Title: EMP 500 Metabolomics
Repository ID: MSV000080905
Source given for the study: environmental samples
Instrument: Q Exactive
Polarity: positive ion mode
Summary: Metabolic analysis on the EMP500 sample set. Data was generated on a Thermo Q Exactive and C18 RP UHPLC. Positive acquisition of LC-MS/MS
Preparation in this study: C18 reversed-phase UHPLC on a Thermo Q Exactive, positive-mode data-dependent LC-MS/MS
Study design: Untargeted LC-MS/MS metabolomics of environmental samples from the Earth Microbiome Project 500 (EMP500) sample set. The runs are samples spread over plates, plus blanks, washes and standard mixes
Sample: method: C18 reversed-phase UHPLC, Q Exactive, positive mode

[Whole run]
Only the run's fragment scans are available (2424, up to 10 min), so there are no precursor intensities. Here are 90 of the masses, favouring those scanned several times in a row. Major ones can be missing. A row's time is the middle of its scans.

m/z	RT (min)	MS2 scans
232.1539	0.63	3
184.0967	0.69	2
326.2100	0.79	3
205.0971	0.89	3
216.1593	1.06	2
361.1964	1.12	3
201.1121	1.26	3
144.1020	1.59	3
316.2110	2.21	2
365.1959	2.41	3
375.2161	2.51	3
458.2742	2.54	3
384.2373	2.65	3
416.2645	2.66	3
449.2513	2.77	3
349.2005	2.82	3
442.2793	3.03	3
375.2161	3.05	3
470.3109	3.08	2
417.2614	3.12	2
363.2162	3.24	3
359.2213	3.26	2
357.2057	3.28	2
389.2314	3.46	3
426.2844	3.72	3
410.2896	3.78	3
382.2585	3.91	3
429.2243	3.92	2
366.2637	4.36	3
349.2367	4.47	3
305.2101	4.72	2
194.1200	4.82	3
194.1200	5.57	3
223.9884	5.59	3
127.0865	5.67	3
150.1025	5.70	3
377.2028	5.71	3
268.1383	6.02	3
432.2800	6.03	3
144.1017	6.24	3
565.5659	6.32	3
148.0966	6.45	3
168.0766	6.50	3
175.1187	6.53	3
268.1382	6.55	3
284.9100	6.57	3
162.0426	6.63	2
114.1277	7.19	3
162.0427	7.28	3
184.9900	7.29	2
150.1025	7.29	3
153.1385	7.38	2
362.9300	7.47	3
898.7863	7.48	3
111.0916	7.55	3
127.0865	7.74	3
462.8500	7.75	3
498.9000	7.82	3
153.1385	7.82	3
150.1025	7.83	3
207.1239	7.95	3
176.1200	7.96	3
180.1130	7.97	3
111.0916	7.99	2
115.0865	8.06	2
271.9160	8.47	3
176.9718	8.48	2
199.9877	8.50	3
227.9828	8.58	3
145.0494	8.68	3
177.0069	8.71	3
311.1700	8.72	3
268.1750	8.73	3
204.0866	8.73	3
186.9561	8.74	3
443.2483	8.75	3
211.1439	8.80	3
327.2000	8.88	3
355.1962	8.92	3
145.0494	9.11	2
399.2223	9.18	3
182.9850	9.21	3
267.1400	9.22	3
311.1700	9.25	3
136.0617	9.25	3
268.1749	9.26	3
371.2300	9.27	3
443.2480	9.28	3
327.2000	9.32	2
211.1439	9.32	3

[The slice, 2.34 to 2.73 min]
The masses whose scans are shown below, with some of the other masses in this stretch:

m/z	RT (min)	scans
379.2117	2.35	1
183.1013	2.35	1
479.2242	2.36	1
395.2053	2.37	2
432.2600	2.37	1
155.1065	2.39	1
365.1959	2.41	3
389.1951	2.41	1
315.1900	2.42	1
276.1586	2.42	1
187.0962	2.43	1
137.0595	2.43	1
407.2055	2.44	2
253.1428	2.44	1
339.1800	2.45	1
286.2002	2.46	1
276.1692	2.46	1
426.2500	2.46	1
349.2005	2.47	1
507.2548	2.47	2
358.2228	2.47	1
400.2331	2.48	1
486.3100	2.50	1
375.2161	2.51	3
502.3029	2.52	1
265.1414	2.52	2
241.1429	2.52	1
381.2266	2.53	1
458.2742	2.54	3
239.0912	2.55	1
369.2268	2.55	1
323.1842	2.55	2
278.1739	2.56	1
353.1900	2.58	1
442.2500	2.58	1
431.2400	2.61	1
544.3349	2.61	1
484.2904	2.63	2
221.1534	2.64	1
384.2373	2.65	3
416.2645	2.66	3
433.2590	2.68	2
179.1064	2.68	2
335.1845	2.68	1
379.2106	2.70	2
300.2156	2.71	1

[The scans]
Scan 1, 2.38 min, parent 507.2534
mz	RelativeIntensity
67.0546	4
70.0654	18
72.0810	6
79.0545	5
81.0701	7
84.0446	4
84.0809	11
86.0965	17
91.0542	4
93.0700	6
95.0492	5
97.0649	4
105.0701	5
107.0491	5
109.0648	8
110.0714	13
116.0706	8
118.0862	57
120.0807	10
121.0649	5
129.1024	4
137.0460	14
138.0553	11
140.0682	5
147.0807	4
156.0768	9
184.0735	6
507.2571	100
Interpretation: By mass alone: 156.0768 C6H10N3O2+, 138.0553 C7H8NO2+, 129.1024 C6H13N2O+, 121.0649 C8H9O+, 120.0807 C8H10N+, 118.0862 C5H12NO2+, 116.0706 C5H10NO2+, 109.0648 C7H9O+, 107.0491 C7H7O+, 105.0701 C8H9+, 97.0649 C6H9O+, 95.0492 C6H7O+, 93.0700 C7H9+, 91.0542 C7H7+, 86.0965 C5H12N+, 84.0809 C5H10N+, 84.0446 C4H6NO+, 81.0701 C6H9+, 79.0545 C6H7+, 72.0810 C4H10N+, 70.0654 C4H8N+, 67.0546 C5H7+. No formula scored well. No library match.

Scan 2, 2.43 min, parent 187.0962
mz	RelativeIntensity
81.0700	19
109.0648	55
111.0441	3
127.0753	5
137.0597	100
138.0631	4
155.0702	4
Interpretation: Composition C9H15O4+; not identified further. Confidence 1.00.
Fragment ions: 137.0597 C8H9O2+; 127.0753 C7H11O2+ (loss of C2H4O2); 109.0648 C7H9O+ (loss of C2H6O3); 81.0700 C6H9+

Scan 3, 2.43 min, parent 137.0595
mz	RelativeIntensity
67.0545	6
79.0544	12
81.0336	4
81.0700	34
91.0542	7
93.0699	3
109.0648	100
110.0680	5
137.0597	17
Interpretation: Composition C8H9O2+; not identified further. Confidence 1.00.
Fragment ions: 137.0597 C8H9O2+ precursor; 109.0648 C7H9O+ (loss of CO); 91.0542 C7H7+ (loss of CH2O2); 81.0700 C6H9+ (loss of C2O2); 79.0544 C6H7+ (loss of C2H2O2); 67.0545 C5H7+ (loss of C3H2O2)

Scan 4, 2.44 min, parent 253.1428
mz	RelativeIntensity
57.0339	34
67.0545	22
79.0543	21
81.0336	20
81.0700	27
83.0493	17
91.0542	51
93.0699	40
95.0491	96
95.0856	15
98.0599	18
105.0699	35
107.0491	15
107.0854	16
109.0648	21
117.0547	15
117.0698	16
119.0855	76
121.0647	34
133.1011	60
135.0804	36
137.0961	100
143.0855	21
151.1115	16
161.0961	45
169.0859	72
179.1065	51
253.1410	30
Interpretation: Composition C14H21O4+; not identified further. Another ion of the same compound would help confirm this. Confidence 0.98.
Fragment ions: 253.1410 C14H21O4+ precursor; 179.1065 C11H15O2+ (loss of C3H6O2); 169.0859 C9H13O3+ (loss of C5H8O); 161.0961 C11H13O+ (loss of C3H8O3); 151.1115 C10H15O+; 143.0855 C11H11+; 137.0961 C9H13O+; 135.0804 C9H11O+; 133.1011 C10H13+; 121.0647 C8H9O+; 119.0855 C9H11+; 117.0698 C9H9+; 117.0547 C5H9O3+; 109.0648 C7H9O+; 107.0854 C8H11+; 107.0491 C7H7O+; 105.0699 C8H9+; 95.0856 C7H11+; 95.0491 C6H7O+; 93.0699 C7H9+; 91.0542 C7H7+; 83.0493 C5H7O+; 81.0700 C6H9+; 81.0336 C5H5O+; 79.0543 C6H7+; 67.0545 C5H7+; 57.0339 C3H5O+

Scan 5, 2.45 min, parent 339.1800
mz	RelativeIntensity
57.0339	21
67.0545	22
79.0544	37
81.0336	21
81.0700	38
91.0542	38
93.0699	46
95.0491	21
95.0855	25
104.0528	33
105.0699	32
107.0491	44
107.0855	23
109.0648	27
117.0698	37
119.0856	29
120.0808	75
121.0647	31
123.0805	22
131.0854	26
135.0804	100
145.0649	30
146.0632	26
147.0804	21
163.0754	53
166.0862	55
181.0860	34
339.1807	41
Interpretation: By mass alone: 135.0804 C9H11O+, 131.0854 C10H11+, 123.0805 C8H11O+, 121.0647 C8H9O+, 120.0808 C8H10N+, 119.0856 C9H11+, 117.0698 C9H9+, 109.0648 C7H9O+, 107.0855 C8H11+, 107.0491 C7H7O+, 105.0699 C8H9+, 95.0855 C7H11+, 95.0491 C6H7O+, 93.0699 C7H9+, 91.0542 C7H7+, 81.0700 C6H9+, 81.0336 C5H5O+, 79.0544 C6H7+, 67.0545 C5H7+, 57.0339 C3H5O+. No formula scored well. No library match.

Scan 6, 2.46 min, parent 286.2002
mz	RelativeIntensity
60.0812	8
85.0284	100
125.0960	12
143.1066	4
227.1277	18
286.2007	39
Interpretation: Composition C15H28NO4+; not identified further. Confidence 1.00. Class: Fatty Acyls.
Fragment ions: 286.2007 C15H28NO4+ precursor; 227.1277 C12H19O4+ (loss of C3H9N); 143.1066 C8H15O2+; 125.0960 C8H13O+; 85.0284 C4H5O2+; 60.0812 C3H10N+

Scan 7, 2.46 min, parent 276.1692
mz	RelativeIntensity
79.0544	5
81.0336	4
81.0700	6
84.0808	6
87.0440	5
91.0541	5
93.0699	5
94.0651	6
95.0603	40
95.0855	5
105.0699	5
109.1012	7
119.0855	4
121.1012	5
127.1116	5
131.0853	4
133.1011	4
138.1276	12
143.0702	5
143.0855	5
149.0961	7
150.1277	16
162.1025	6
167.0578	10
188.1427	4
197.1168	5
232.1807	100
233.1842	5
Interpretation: Composition C15H22N3O2+; not identified further. Confidence 0.95.
Fragment ions: 232.1807 C14H22N3+ (loss of CO2); 188.1427 C13H18N+ (loss of C2H4N2O2); 162.1025 C9H12N3+; 150.1277 C10H16N+; 149.0961 C10H13O+; 143.0855 C11H11+; 138.1276 C9H16N+; 133.1011 C10H13+; 131.0853 C10H11+; 127.1116 C8H15O+; 121.1012 C9H13+; 119.0855 C9H11+; 109.1012 C8H13+; 105.0699 C8H9+; 95.0855 C7H11+; 95.0603 C5H7N2+; 94.0651 C6H8N+; 93.0699 C7H9+; 91.0541 C7H7+; 87.0440 C4H7O2+; 84.0808 C5H10N+; 81.0700 C6H9+; 81.0336 C5H5O+; 79.0544 C6H7+
Structure candidates for C15H21N3O2 [M+H]+, most likely first: CCCCCc1cccn1C(Cc1cnc[nH]1)C(=O)O (in silico): 0.12; something else: 0.88

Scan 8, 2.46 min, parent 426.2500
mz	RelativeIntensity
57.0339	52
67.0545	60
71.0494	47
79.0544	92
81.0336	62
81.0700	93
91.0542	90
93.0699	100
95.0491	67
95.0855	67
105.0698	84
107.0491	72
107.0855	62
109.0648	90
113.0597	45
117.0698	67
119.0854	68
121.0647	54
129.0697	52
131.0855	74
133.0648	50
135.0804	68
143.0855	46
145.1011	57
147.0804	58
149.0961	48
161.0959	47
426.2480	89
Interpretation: Ion formula probably C22H36NO7+. Confidence 0.69.
Fragment ions: 426.2480 C22H36NO7+ precursor; 161.0959 C11H13O+; 149.0961 C10H13O+; 147.0804 C10H11O+; 145.1011 C11H13+; 143.0855 C11H11+; 135.0804 C9H11O+; 133.0648 C9H9O+; 131.0855 C10H11+; 129.0697 C10H9+; 121.0647 C8H9O+; 119.0854 C9H11+; 117.0698 C9H9+; 113.0597 C6H9O2+; 109.0648 C7H9O+; 107.0855 C8H11+; 107.0491 C7H7O+; 105.0698 C8H9+; 95.0855 C7H11+; 95.0491 C6H7O+; 93.0699 C7H9+; 91.0542 C7H7+; 81.0700 C6H9+; 81.0336 C5H5O+; 79.0544 C6H7+; 71.0494 C4H7O+; 67.0545 C5H7+; 57.0339 C3H5O+

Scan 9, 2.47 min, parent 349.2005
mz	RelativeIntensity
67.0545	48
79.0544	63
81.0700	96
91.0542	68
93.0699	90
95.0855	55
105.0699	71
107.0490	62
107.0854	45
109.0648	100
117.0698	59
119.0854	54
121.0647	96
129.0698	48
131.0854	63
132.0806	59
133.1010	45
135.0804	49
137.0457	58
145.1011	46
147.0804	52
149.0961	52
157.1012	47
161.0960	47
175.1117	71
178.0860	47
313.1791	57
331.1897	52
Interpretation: Composition C20H29O5+; not identified further. Confidence 1.00.
Fragment ions: 331.1897 C20H27O4+ (loss of H2O); 313.1791 C20H25O3+ (loss of 2 H2O); 175.1117 C12H15O+; 161.0960 C11H13O+; 157.1012 C12H13+; 149.0961 C10H13O+; 147.0804 C10H11O+; 145.1011 C11H13+; 135.0804 C9H11O+; 133.1010 C10H13+; 131.0854 C10H11+; 129.0698 C10H9+; 121.0647 C8H9O+; 119.0854 C9H11+; 117.0698 C9H9+; 109.0648 C7H9O+; 107.0854 C8H11+; 107.0490 C7H7O+; 105.0699 C8H9+; 95.0855 C7H11+; 93.0699 C7H9+; 91.0542 C7H7+; 81.0700 C6H9+; 79.0544 C6H7+; 67.0545 C5H7+

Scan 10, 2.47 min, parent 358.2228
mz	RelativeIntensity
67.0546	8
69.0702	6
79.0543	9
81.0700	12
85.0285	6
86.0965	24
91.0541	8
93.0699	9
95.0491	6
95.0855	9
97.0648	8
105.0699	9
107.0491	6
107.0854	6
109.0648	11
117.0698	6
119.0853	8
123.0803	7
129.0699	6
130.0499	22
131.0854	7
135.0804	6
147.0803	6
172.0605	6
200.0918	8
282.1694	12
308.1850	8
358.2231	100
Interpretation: Ion formula probably C18H32NO6+. Confidence 0.53.
Fragment ions: 358.2231 C18H32NO6+ precursor; 308.1850 C17H26NO4+; 282.1694 C15H24NO4+ (loss of C3H8O2); 200.0918 C9H14NO4+; 172.0605 C7H10NO4+; 147.0803 C10H11O+; 135.0804 C9H11O+; 131.0854 C10H11+; 130.0499 C5H8NO3+; 129.0699 C10H9+; 123.0803 C8H11O+; 119.0853 C9H11+; 117.0698 C9H9+; 109.0648 C7H9O+; 107.0854 C8H11+; 107.0491 C7H7O+; 105.0699 C8H9+; 97.0648 C6H9O+; 95.0855 C7H11+; 95.0491 C6H7O+; 93.0699 C7H9+; 91.0541 C7H7+; 86.0965 C5H12N+; 85.0285 C4H5O2+; 81.0700 C6H9+; 79.0543 C6H7+; 69.0702 C5H9+; 67.0546 C5H7+

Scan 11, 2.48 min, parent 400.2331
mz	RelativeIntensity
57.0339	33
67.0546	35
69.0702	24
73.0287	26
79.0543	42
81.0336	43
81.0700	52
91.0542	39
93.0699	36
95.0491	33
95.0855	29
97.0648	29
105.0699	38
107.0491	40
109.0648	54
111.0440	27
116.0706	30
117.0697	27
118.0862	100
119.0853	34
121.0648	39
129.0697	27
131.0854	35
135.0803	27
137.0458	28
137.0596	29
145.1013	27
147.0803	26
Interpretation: Ion formula probably C20H34NO7+. Confidence 0.55.
Fragment ions: 147.0803 C10H11O+; 145.1013 C11H13+; 137.0596 C8H9O2+; 135.0803 C9H11O+; 131.0854 C10H11+; 129.0697 C10H9+; 121.0648 C8H9O+; 119.0853 C9H11+; 117.0697 C9H9+; 111.0440 C6H7O2+; 109.0648 C7H9O+; 107.0491 C7H7O+; 105.0699 C8H9+; 97.0648 C6H9O+; 95.0855 C7H11+; 95.0491 C6H7O+; 93.0699 C7H9+; 91.0542 C7H7+; 81.0700 C6H9+; 81.0336 C5H5O+; 79.0543 C6H7+; 73.0287 C3H5O2+; 69.0702 C5H9+; 67.0546 C5H7+; 57.0339 C3H5O+

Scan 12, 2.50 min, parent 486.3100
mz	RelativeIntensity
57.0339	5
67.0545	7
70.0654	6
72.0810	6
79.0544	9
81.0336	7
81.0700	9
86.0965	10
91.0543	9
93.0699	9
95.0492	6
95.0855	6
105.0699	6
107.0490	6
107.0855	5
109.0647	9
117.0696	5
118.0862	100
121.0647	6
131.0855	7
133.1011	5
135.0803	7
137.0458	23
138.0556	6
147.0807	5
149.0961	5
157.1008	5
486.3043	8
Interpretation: By mass alone: 138.0556 C7H8NO2+, 137.0458 C5H5N4O+, 133.1011 C10H13+, 131.0855 C10H11+, 121.0647 C8H9O+, 118.0862 C5H12NO2+, 117.0696 C9H9+, 105.0699 C8H9+, 95.0855 C7H11+, 95.0492 C6H7O+, 93.0699 C7H9+, 91.0543 C7H7+, 86.0965 C5H12N+, 81.0700 C6H9+, 81.0336 C5H5O+, 79.0544 C6H7+, 72.0810 C4H10N+, 70.0654 C4H8N+, 67.0545 C5H7+. Formula candidates: C31H40N3O2+, score 0.21. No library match.

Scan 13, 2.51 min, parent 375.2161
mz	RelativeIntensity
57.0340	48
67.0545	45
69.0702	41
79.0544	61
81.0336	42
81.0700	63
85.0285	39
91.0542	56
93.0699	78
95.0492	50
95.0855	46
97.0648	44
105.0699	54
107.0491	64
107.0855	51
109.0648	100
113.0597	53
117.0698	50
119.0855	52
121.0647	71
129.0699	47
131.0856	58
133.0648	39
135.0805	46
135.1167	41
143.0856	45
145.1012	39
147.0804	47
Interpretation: Level 3: related to the [M+H]+ ion of Bufarenogin, CC12CCC(O)CC1CCC1C2C(=O)C(O)C2(C)C(c3ccc(=O)oc3)CCC12O, with -C2H2O (-42.0106 Da). That gives C22H30O5 ([M+H]+). The formula is firmer than the structure.
Fragment ions: 147.0804 C10H11O+; 145.1012 C11H13+; 143.0856 C11H11+; 135.1167 C10H15+; 135.0805 C9H11O+; 133.0648 C9H9O+; 131.0856 C10H11+; 129.0699 C10H9+; 121.0647 C8H9O+; 119.0855 C9H11+; 117.0698 C9H9+; 109.0648 C7H9O+; 107.0855 C8H11+; 107.0491 C7H7O+; 105.0699 C8H9+; 95.0855 C7H11+; 95.0492 C6H7O+; 93.0699 C7H9+; 91.0542 C7H7+; 81.0700 C6H9+; 81.0336 C5H5O+; 79.0544 C6H7+; 67.0545 C5H7+

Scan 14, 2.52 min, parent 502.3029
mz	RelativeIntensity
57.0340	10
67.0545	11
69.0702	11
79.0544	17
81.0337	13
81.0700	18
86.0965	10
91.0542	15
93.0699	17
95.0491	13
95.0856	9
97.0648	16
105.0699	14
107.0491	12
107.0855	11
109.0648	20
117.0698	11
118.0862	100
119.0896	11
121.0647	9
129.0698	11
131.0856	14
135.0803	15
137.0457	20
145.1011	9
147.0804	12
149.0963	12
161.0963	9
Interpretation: By mass alone: 149.0963 C10H13O+, 145.1011 C11H13+, 137.0457 C5H5N4O+, 131.0856 C10H11+, 129.0698 C10H9+, 118.0862 C5H12NO2+, 117.0698 C9H9+, 109.0648 C7H9O+, 107.0855 C8H11+, 107.0491 C7H7O+, 105.0699 C8H9+, 97.0648 C6H9O+, 95.0856 C7H11+, 95.0491 C6H7O+, 93.0699 C7H9+, 91.0542 C7H7+, 86.0965 C5H12N+, 81.0700 C6H9+, 81.0337 C5H5O+, 79.0544 C6H7+, 69.0702 C5H9+, 67.0545 C5H7+, 57.0340 C3H5O+. Formula candidates: C25H44NO9+, score 0.12. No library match.

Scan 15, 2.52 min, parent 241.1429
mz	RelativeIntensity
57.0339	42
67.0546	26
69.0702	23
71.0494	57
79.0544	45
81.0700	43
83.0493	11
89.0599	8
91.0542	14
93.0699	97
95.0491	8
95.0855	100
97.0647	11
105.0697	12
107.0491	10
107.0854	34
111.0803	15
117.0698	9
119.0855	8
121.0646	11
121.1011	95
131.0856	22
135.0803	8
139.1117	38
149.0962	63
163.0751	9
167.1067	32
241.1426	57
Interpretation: Ion C13H21O4+, likely [M+H]+ of C13H20O4; structure open. Confidence 0.71.
Fragment ions: 241.1426 C13H21O4+ precursor; 167.1067 C10H15O2+ (loss of C3H6O2); 163.0751 C10H11O2+; 149.0962 C10H13O+ (loss of C3H8O3); 139.1117 C9H15O+; 135.0803 C9H11O+; 131.0856 C10H11+; 121.1011 C9H13+; 121.0646 C8H9O+; 119.0855 C9H11+; 117.0698 C9H9+; 111.0803 C7H11O+; 107.0854 C8H11+; 107.0491 C7H7O+; 105.0697 C8H9+; 97.0647 C6H9O+; 95.0855 C7H11+; 95.0491 C6H7O+; 93.0699 C7H9+; 91.0542 C7H7+; 89.0599 C4H9O2+; 83.0493 C5H7O+; 81.0700 C6H9+; 79.0544 C6H7+; 71.0494 C4H7O+; 69.0702 C5H9+; 67.0546 C5H7+; 57.0339 C3H5O+

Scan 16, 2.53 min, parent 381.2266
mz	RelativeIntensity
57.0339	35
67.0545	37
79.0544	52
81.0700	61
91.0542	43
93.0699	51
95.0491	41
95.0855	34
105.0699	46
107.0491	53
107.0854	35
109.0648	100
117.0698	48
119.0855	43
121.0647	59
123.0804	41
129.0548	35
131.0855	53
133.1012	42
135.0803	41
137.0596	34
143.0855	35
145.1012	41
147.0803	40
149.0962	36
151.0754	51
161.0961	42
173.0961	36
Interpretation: Ion C21H33O6+, likely [M+H]+ of C21H32O6; structure open. Confidence 0.77.
Fragment ions: 173.0961 C12H13O+; 161.0961 C11H13O+; 151.0754 C9H11O2+; 149.0962 C10H13O+; 147.0803 C10H11O+; 145.1012 C11H13+; 143.0855 C11H11+; 137.0596 C8H9O2+; 135.0803 C9H11O+; 133.1012 C10H13+; 131.0855 C10H11+; 129.0548 C6H9O3+; 123.0804 C8H11O+; 121.0647 C8H9O+; 119.0855 C9H11+; 117.0698 C9H9+; 109.0648 C7H9O+; 107.0854 C8H11+; 107.0491 C7H7O+; 105.0699 C8H9+; 95.0855 C7H11+; 95.0491 C6H7O+; 93.0699 C7H9+; 91.0542 C7H7+; 81.0700 C6H9+; 79.0544 C6H7+; 67.0545 C5H7+; 57.0339 C3H5O+

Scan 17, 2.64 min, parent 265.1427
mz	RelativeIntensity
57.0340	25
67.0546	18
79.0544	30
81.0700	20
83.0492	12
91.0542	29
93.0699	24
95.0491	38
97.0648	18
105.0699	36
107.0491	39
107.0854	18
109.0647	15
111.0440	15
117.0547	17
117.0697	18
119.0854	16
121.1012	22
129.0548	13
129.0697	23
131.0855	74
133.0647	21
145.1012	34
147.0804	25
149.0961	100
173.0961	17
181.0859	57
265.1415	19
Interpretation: Composition C15H21O4+; not identified further. Confidence 0.99.
Fragment ions: 265.1415 C15H21O4+ precursor; 181.0859 C10H13O3+ (loss of C5H8O); 173.0961 C12H13O+ (loss of C3H8O3); 149.0961 C10H13O+; 147.0804 C10H11O+; 145.1012 C11H13+; 133.0647 C9H9O+; 131.0855 C10H11+; 129.0697 C10H9+; 129.0548 C6H9O3+; 121.1012 C9H13+; 119.0854 C9H11+; 117.0697 C9H9+; 117.0547 C5H9O3+; 111.0440 C6H7O2+; 109.0647 C7H9O+; 107.0854 C8H11+; 107.0491 C7H7O+; 105.0699 C8H9+; 97.0648 C6H9O+; 95.0491 C6H7O+; 93.0699 C7H9+; 91.0542 C7H7+; 83.0492 C5H7O+; 81.0700 C6H9+; 79.0544 C6H7+; 67.0546 C5H7+; 57.0340 C3H5O+

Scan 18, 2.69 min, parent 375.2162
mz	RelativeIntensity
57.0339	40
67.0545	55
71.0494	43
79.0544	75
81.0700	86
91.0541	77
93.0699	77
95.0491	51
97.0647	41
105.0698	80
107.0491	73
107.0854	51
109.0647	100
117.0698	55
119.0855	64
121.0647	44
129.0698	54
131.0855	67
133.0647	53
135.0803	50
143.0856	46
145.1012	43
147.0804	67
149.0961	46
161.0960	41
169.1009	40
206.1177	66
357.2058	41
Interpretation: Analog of Bufarenogin (CC12CCC(O)CC1CCC1C2C(=O)C(O)C2(C)C(c3ccc(=O)oc3)CCC12O); mass difference -42.0106, -C2H2O. That gives C22H30O5 ([M+H]+). The formula is firmer than the structure.
Fragment ions: 357.2058 C22H29O4+ (loss of H2O); 169.1009 C13H13+; 161.0960 C11H13O+; 149.0961 C10H13O+; 147.0804 C10H11O+; 145.1012 C11H13+; 143.0856 C11H11+; 135.0803 C9H11O+; 133.0647 C9H9O+; 131.0855 C10H11+; 129.0698 C10H9+; 121.0647 C8H9O+; 119.0855 C9H11+; 117.0698 C9H9+; 109.0647 C7H9O+; 107.0854 C8H11+; 107.0491 C7H7O+; 105.0698 C8H9+; 95.0491 C6H7O+; 93.0699 C7H9+; 91.0541 C7H7+; 81.0700 C6H9+; 79.0544 C6H7+; 67.0545 C5H7+

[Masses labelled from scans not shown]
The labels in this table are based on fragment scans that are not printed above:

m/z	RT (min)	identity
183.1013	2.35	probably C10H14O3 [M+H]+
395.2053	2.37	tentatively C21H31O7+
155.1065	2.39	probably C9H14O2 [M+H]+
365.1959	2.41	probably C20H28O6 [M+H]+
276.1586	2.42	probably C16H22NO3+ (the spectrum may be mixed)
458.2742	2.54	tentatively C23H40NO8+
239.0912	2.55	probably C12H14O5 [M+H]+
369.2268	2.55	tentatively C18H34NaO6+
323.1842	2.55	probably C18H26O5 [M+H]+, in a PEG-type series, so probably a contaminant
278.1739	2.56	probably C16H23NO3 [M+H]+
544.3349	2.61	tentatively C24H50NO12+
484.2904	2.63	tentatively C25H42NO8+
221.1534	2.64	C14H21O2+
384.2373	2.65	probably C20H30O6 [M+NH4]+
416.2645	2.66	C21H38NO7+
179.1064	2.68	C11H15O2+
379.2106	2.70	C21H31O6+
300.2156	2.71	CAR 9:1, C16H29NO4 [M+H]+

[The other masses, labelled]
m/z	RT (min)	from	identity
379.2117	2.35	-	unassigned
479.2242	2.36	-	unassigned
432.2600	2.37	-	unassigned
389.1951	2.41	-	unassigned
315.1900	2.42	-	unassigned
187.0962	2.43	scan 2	C9H15O4+
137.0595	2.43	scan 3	C8H9O2+
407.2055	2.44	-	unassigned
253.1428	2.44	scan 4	probably C14H21O4+
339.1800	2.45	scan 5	unassigned
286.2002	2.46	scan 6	C15H28NO4+
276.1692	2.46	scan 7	C15H22N3O2+
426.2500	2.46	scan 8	tentatively C22H36NO7+
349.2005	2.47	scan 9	C20H29O5+
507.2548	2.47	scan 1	unassigned
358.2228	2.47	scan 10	tentatively C18H32NO6+
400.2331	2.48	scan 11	tentatively C20H34NO7+
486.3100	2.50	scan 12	unassigned
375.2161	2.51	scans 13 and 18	probably C22H30O5 [M+H]+
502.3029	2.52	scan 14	unassigned
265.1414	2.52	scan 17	C15H21O4+
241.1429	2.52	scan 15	probably C13H20O4 [M+H]+
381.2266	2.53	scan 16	probably C21H32O6 [M+H]+
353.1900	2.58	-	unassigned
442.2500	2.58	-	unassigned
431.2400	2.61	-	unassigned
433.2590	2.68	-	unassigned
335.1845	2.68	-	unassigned